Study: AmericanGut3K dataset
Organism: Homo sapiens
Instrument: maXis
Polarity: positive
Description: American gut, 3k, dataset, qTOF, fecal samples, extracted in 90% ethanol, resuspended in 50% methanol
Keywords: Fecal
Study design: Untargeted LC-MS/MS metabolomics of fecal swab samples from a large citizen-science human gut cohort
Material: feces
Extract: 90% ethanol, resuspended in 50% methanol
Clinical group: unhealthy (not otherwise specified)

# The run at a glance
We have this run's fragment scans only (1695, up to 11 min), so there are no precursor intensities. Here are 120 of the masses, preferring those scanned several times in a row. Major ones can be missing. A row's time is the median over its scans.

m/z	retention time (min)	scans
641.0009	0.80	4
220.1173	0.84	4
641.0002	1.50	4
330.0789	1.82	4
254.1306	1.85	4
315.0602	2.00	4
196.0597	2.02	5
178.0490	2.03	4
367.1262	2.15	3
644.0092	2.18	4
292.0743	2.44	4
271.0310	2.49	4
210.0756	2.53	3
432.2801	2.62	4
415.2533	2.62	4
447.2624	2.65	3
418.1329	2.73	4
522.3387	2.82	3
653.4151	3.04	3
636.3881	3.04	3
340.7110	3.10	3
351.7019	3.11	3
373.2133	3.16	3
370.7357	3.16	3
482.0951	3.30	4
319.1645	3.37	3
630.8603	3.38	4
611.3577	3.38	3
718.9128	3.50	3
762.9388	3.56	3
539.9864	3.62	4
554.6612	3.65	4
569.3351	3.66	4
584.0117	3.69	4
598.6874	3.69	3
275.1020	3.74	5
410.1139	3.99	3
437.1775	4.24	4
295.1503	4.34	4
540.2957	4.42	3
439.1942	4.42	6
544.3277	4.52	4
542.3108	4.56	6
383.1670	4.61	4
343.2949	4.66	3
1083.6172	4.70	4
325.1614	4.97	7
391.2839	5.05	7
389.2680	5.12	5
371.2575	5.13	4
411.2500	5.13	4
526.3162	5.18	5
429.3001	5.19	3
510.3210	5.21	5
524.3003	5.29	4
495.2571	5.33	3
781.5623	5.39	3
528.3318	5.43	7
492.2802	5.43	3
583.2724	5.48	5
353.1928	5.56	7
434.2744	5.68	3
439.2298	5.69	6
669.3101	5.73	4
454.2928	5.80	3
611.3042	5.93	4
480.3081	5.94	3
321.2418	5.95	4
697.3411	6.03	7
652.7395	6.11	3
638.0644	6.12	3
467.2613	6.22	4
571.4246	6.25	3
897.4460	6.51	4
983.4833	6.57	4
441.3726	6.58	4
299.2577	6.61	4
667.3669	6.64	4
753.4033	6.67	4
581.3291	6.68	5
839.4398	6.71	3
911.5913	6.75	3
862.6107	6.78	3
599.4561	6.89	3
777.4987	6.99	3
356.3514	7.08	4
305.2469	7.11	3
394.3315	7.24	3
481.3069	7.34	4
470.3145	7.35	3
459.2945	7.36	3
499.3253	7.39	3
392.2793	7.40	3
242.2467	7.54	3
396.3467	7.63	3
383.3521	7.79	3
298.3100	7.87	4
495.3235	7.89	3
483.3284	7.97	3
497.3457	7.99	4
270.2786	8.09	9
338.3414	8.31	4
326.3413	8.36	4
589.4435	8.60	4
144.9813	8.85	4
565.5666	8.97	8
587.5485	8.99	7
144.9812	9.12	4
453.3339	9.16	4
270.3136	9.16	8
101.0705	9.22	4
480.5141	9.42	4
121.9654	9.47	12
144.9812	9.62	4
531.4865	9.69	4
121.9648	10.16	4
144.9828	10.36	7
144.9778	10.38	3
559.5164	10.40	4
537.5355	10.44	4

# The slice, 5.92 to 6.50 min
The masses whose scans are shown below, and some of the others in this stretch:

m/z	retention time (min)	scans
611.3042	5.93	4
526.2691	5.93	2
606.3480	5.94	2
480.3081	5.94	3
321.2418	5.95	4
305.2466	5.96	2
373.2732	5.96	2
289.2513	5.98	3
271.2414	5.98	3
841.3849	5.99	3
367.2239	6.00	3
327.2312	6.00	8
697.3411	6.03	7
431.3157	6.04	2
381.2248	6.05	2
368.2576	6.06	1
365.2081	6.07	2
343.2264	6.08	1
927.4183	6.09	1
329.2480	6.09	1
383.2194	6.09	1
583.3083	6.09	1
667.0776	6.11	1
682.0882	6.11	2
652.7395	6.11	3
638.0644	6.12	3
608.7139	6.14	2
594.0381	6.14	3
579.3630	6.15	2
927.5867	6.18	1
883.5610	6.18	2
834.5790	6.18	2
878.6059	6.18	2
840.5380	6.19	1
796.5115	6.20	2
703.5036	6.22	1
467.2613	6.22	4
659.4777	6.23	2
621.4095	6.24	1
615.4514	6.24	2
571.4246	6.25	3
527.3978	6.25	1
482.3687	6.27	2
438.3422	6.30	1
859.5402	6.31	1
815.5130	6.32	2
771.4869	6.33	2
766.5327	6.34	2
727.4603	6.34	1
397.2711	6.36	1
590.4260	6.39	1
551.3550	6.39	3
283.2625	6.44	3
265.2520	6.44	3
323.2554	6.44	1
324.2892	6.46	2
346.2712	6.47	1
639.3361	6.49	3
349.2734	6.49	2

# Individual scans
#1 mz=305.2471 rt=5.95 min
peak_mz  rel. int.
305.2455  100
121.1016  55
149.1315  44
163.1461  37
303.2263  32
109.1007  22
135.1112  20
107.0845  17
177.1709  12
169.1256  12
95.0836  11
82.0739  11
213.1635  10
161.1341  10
The ion is C20H33O2+.

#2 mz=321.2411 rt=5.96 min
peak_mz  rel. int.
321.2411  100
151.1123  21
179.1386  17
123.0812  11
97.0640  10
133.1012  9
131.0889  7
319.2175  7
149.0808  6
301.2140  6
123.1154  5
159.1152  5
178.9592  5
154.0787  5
Best ion formula, uncertain: C20H33O3+.

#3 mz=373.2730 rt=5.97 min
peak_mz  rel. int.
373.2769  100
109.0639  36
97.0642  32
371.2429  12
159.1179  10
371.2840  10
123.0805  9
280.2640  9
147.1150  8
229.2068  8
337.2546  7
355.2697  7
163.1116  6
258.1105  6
Small ions: 163.1116 C11H15O+, 123.0805 C8H11O+.

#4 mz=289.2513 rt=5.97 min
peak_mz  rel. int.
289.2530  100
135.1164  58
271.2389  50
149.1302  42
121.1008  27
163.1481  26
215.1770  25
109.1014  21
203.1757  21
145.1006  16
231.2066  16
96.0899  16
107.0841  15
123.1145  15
The ion is C20H33O+. This scan alone may not settle the call.

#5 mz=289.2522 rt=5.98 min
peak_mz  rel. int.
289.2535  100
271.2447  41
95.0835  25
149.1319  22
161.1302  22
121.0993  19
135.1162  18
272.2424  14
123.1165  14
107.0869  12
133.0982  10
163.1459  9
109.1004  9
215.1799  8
Small ions: 149.1319 C11H17+, 135.1162 C10H15+, 123.1165 C9H15+, 109.1004 C8H13+.

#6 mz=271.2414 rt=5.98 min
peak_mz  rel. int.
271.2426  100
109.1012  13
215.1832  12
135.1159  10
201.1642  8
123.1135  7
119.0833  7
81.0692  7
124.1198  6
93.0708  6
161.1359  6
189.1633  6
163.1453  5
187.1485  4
The ion is C20H31+.

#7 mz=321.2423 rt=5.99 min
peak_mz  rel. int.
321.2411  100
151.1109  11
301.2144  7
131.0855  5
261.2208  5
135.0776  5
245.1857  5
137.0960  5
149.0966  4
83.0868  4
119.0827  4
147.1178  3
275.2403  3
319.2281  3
The ion is C20H33O3+.

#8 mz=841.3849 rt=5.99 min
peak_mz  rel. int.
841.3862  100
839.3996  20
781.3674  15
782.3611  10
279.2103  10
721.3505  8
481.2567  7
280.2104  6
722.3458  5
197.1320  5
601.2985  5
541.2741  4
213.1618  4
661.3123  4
Best ion formula, uncertain: C41H54N8NaO10+. This scan alone may not settle the call. Estimated probability 0.79.
Fragment ions:
  197.1320: C15H17+
  213.1618: C16H21+
  279.2103: C21H27+
  781.3674: C41H49N8O8+
  782.3611: C40H51N6NaO9+•
  841.3862: C41H54N8NaO10+ (precursor)

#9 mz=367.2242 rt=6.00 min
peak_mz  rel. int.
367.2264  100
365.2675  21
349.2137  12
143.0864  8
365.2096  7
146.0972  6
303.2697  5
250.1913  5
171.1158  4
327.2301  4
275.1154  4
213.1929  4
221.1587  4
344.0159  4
Losses from the precursor: H2O to 349.2137. Small ions: 171.1158 C13H15+.

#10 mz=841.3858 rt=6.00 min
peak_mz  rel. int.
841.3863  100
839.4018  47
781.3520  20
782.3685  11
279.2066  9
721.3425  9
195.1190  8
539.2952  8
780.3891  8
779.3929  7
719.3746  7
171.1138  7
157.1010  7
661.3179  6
Best ion formula, uncertain: C41H54N8NaO10+. This scan alone may not settle the call. Estimated probability 0.78.
Fragment ions:
  157.1010: C12H13+
  781.3520: C40H50N6NaO9+
  841.3863: C41H54N8NaO10+ (precursor)

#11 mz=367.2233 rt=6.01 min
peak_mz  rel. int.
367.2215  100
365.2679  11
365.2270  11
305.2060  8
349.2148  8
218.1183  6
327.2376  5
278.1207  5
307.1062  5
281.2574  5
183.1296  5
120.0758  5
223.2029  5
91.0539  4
Best ion formula, uncertain: C22H32NaO3+.

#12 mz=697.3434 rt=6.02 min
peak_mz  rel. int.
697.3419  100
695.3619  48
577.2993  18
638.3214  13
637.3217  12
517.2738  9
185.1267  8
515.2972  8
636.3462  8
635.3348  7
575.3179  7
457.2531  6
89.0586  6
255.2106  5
Best ion formula, uncertain: C33H54NaO14+. This scan alone may not settle the call. Estimated probability 0.79.
Fragment ions:
  89.0586: C4H9O2+
  255.2106: C19H27+
  457.2531: C25H38NaO6+
  517.2738: C27H42NaO8+
  577.2993: C31H45O10+
  635.3348: C32H52NaO11+
  636.3462: C32H53NaO11+•
  637.3217: C33H49O12+
  638.3214: C31H51NaO12+•
  697.3419: C33H54NaO14+ (precursor)

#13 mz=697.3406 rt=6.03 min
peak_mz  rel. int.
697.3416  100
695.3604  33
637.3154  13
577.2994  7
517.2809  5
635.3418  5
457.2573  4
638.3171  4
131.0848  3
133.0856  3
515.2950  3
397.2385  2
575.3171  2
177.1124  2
Best ion formula, uncertain: C33H54NaO14+. This scan alone may not settle the call.

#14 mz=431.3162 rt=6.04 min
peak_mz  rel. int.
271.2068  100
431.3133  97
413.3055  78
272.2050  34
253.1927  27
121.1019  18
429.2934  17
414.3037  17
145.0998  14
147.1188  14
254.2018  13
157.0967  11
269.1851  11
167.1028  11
Best ion formula, uncertain: C27H43O4+.

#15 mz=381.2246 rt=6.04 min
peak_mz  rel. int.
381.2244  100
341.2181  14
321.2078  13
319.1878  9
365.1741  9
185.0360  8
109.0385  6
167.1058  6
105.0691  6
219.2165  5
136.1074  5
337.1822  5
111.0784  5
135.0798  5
Best ion formula, uncertain: C19H34NaO6+. This scan alone may not settle the call.

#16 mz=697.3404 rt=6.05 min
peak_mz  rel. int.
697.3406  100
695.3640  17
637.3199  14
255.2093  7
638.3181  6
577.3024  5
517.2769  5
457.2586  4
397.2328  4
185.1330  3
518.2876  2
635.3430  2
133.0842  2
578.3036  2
Best ion formula, uncertain: C33H54NaO14+. This scan alone may not settle the call.

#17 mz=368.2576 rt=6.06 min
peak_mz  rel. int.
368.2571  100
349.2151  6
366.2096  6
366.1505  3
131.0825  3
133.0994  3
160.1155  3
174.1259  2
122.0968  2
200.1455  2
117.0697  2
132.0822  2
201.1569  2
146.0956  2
The ion is C24H34NO2+. This ion alone may not settle the call.

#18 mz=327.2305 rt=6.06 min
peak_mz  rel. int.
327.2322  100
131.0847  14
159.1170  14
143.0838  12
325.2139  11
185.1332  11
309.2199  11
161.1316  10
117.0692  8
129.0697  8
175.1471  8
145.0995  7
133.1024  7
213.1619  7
The ion is C22H31O2+.

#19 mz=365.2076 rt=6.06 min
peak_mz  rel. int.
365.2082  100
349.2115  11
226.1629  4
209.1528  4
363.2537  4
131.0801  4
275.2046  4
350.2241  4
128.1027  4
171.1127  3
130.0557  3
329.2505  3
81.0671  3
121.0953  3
The ion is C22H30NaO3+. This ion alone may not settle the call.

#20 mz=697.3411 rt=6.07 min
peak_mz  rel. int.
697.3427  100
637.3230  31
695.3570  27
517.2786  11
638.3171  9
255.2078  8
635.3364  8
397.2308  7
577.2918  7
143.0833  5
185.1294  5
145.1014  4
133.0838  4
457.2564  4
Losses from the precursor: C6H12O6 to 517.2786. Small ions: 145.1014 C11H13+.

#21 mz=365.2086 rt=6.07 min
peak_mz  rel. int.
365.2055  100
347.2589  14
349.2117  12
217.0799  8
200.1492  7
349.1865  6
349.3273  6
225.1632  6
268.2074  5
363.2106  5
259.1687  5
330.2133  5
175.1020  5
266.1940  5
The ion is C22H30NaO3+. This ion alone may not settle the call.

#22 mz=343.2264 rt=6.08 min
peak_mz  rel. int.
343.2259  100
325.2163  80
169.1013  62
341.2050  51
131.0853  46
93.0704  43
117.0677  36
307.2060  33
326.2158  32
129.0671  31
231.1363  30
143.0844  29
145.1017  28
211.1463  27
The ion is C22H31O3+.

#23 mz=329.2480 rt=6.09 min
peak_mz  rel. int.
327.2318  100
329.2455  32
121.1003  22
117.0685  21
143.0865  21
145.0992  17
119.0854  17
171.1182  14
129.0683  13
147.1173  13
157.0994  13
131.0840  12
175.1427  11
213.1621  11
Best ion formula, uncertain: C22H33O2+.

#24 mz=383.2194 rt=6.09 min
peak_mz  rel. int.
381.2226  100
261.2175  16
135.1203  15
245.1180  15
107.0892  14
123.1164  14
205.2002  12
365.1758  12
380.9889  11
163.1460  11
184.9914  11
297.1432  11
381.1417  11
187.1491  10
Small ions: 123.1164 C9H15+.

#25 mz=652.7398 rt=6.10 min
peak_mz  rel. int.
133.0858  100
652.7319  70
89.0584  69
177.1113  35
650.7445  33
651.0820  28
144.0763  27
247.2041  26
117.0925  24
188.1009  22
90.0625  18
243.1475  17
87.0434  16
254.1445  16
Small ions: 133.0858 C6H13O3+, 87.0434 C4H7O2+. Often a marker: 133.0858 (polyethylene glycol unit); isomers are possible.

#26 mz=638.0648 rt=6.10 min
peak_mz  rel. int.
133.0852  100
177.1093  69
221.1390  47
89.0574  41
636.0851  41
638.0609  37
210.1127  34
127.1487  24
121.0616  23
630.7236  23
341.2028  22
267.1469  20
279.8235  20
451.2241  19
Not annotated.

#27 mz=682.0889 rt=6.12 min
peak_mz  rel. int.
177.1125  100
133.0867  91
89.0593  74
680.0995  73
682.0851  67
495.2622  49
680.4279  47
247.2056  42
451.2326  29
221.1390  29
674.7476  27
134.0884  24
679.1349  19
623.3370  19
Small ions: 89.0593 C4H9O2+. Often a marker: 89.0593 (polyethylene glycol unit); isomers are possible.

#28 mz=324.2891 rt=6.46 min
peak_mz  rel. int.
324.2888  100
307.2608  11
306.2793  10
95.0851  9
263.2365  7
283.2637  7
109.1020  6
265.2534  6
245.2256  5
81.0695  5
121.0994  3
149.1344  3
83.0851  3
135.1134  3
The ion is C20H38NO2+. Estimated probability 1.00.
Fragment ions:
  81.0695: C6H9+
  83.0851: C6H11+
  95.0851: C7H11+
  245.2256: C18H29+
  263.2365: C18H31O+
  306.2793: C20H36NO+
  307.2608: C20H35O2+
  324.2888: C20H38NO2+ (precursor)

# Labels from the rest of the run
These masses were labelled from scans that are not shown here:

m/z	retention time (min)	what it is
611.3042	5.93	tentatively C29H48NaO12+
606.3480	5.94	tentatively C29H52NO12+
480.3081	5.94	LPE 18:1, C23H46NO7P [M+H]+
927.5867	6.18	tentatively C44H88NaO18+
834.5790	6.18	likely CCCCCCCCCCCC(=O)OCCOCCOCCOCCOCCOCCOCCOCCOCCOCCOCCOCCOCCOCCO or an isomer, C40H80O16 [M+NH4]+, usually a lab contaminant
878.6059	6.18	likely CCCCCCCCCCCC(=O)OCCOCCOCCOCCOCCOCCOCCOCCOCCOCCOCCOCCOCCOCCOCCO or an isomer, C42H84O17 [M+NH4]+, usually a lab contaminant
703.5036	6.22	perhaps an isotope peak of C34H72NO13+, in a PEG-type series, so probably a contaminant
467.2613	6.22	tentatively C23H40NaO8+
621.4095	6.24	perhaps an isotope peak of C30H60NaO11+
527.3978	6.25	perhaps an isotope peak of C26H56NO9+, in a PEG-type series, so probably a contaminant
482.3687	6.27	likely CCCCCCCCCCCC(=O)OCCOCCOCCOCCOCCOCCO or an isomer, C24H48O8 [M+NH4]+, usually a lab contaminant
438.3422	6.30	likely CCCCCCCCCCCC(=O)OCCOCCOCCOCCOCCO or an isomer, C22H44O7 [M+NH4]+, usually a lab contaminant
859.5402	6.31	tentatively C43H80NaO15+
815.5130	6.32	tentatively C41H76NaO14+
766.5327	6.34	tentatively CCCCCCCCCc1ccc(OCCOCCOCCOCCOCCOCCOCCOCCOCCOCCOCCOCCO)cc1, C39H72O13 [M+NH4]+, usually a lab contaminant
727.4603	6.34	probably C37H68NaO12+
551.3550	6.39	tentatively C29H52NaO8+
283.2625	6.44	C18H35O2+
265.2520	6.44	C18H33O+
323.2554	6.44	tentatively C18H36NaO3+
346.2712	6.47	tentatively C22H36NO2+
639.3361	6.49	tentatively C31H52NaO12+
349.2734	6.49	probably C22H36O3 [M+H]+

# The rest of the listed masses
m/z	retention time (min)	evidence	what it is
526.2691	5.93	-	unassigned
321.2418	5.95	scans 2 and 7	tentatively C20H33O3+
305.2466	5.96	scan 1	probably C20H33O2+
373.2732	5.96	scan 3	unassigned
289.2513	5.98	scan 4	probably C20H33O+
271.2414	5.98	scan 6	probably C20H31+
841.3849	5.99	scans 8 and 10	tentatively C41H54N8NaO10+
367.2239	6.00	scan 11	tentatively C22H32NaO3+
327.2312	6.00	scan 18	probably C22H31O2+
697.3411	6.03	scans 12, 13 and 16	tentatively C33H54NaO14+
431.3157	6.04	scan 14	tentatively C27H43O4+
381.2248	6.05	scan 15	tentatively C19H34NaO6+
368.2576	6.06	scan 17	probably C24H34NO2+
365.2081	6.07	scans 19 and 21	probably C22H30NaO3+
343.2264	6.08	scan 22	probably C22H31O3+
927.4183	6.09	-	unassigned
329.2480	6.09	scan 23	tentatively C22H33O2+
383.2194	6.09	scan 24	unassigned
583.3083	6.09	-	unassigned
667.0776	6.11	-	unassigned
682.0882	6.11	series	likely an ethoxylated polymer, in a series with steps of C2H4O
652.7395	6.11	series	likely an ethoxylated polymer, in a series with steps of C2H4O
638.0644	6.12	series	likely an ethoxylated polymer, in a series with steps of C2H4O
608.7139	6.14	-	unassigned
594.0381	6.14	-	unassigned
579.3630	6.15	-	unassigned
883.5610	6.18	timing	probably [M+Na]+ of the molecule that gives 878.6059 (C42H84O17), usually a lab contaminant
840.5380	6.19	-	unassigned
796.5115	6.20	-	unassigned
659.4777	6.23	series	likely an ethoxylated polymer, in a series with steps of C2H4O
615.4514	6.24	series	likely an ethoxylated polymer, in a series with steps of C2H4O
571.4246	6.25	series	likely an ethoxylated polymer, in a series with steps of C2H4O
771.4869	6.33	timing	probably [M+Na]+ of the molecule that gives 766.5327 (C39H72O13), usually a lab contaminant
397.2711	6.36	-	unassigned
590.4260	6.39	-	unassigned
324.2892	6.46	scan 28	C20H38NO2+

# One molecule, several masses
- At 6.18 min, 2 masses probably come from one molecule, likely CCCCCCCCCCCC(=O)OCCOCCOCCOCCOCCOCCOCCOCCOCCOCCOCCOCCOCCOCCOCCO or an isomer (C42H84O17), usually a lab contaminant: 878.6059 [M+NH4]+ and 883.5610 [M+Na]+.
- At 6.34 min, 2 masses probably come from one molecule, tentatively CCCCCCCCCc1ccc(OCCOCCOCCOCCOCCOCCOCCOCCOCCOCCOCCOCCO)cc1 (C39H72O13), usually a lab contaminant: 766.5327 [M+NH4]+ and 771.4869 [M+Na]+.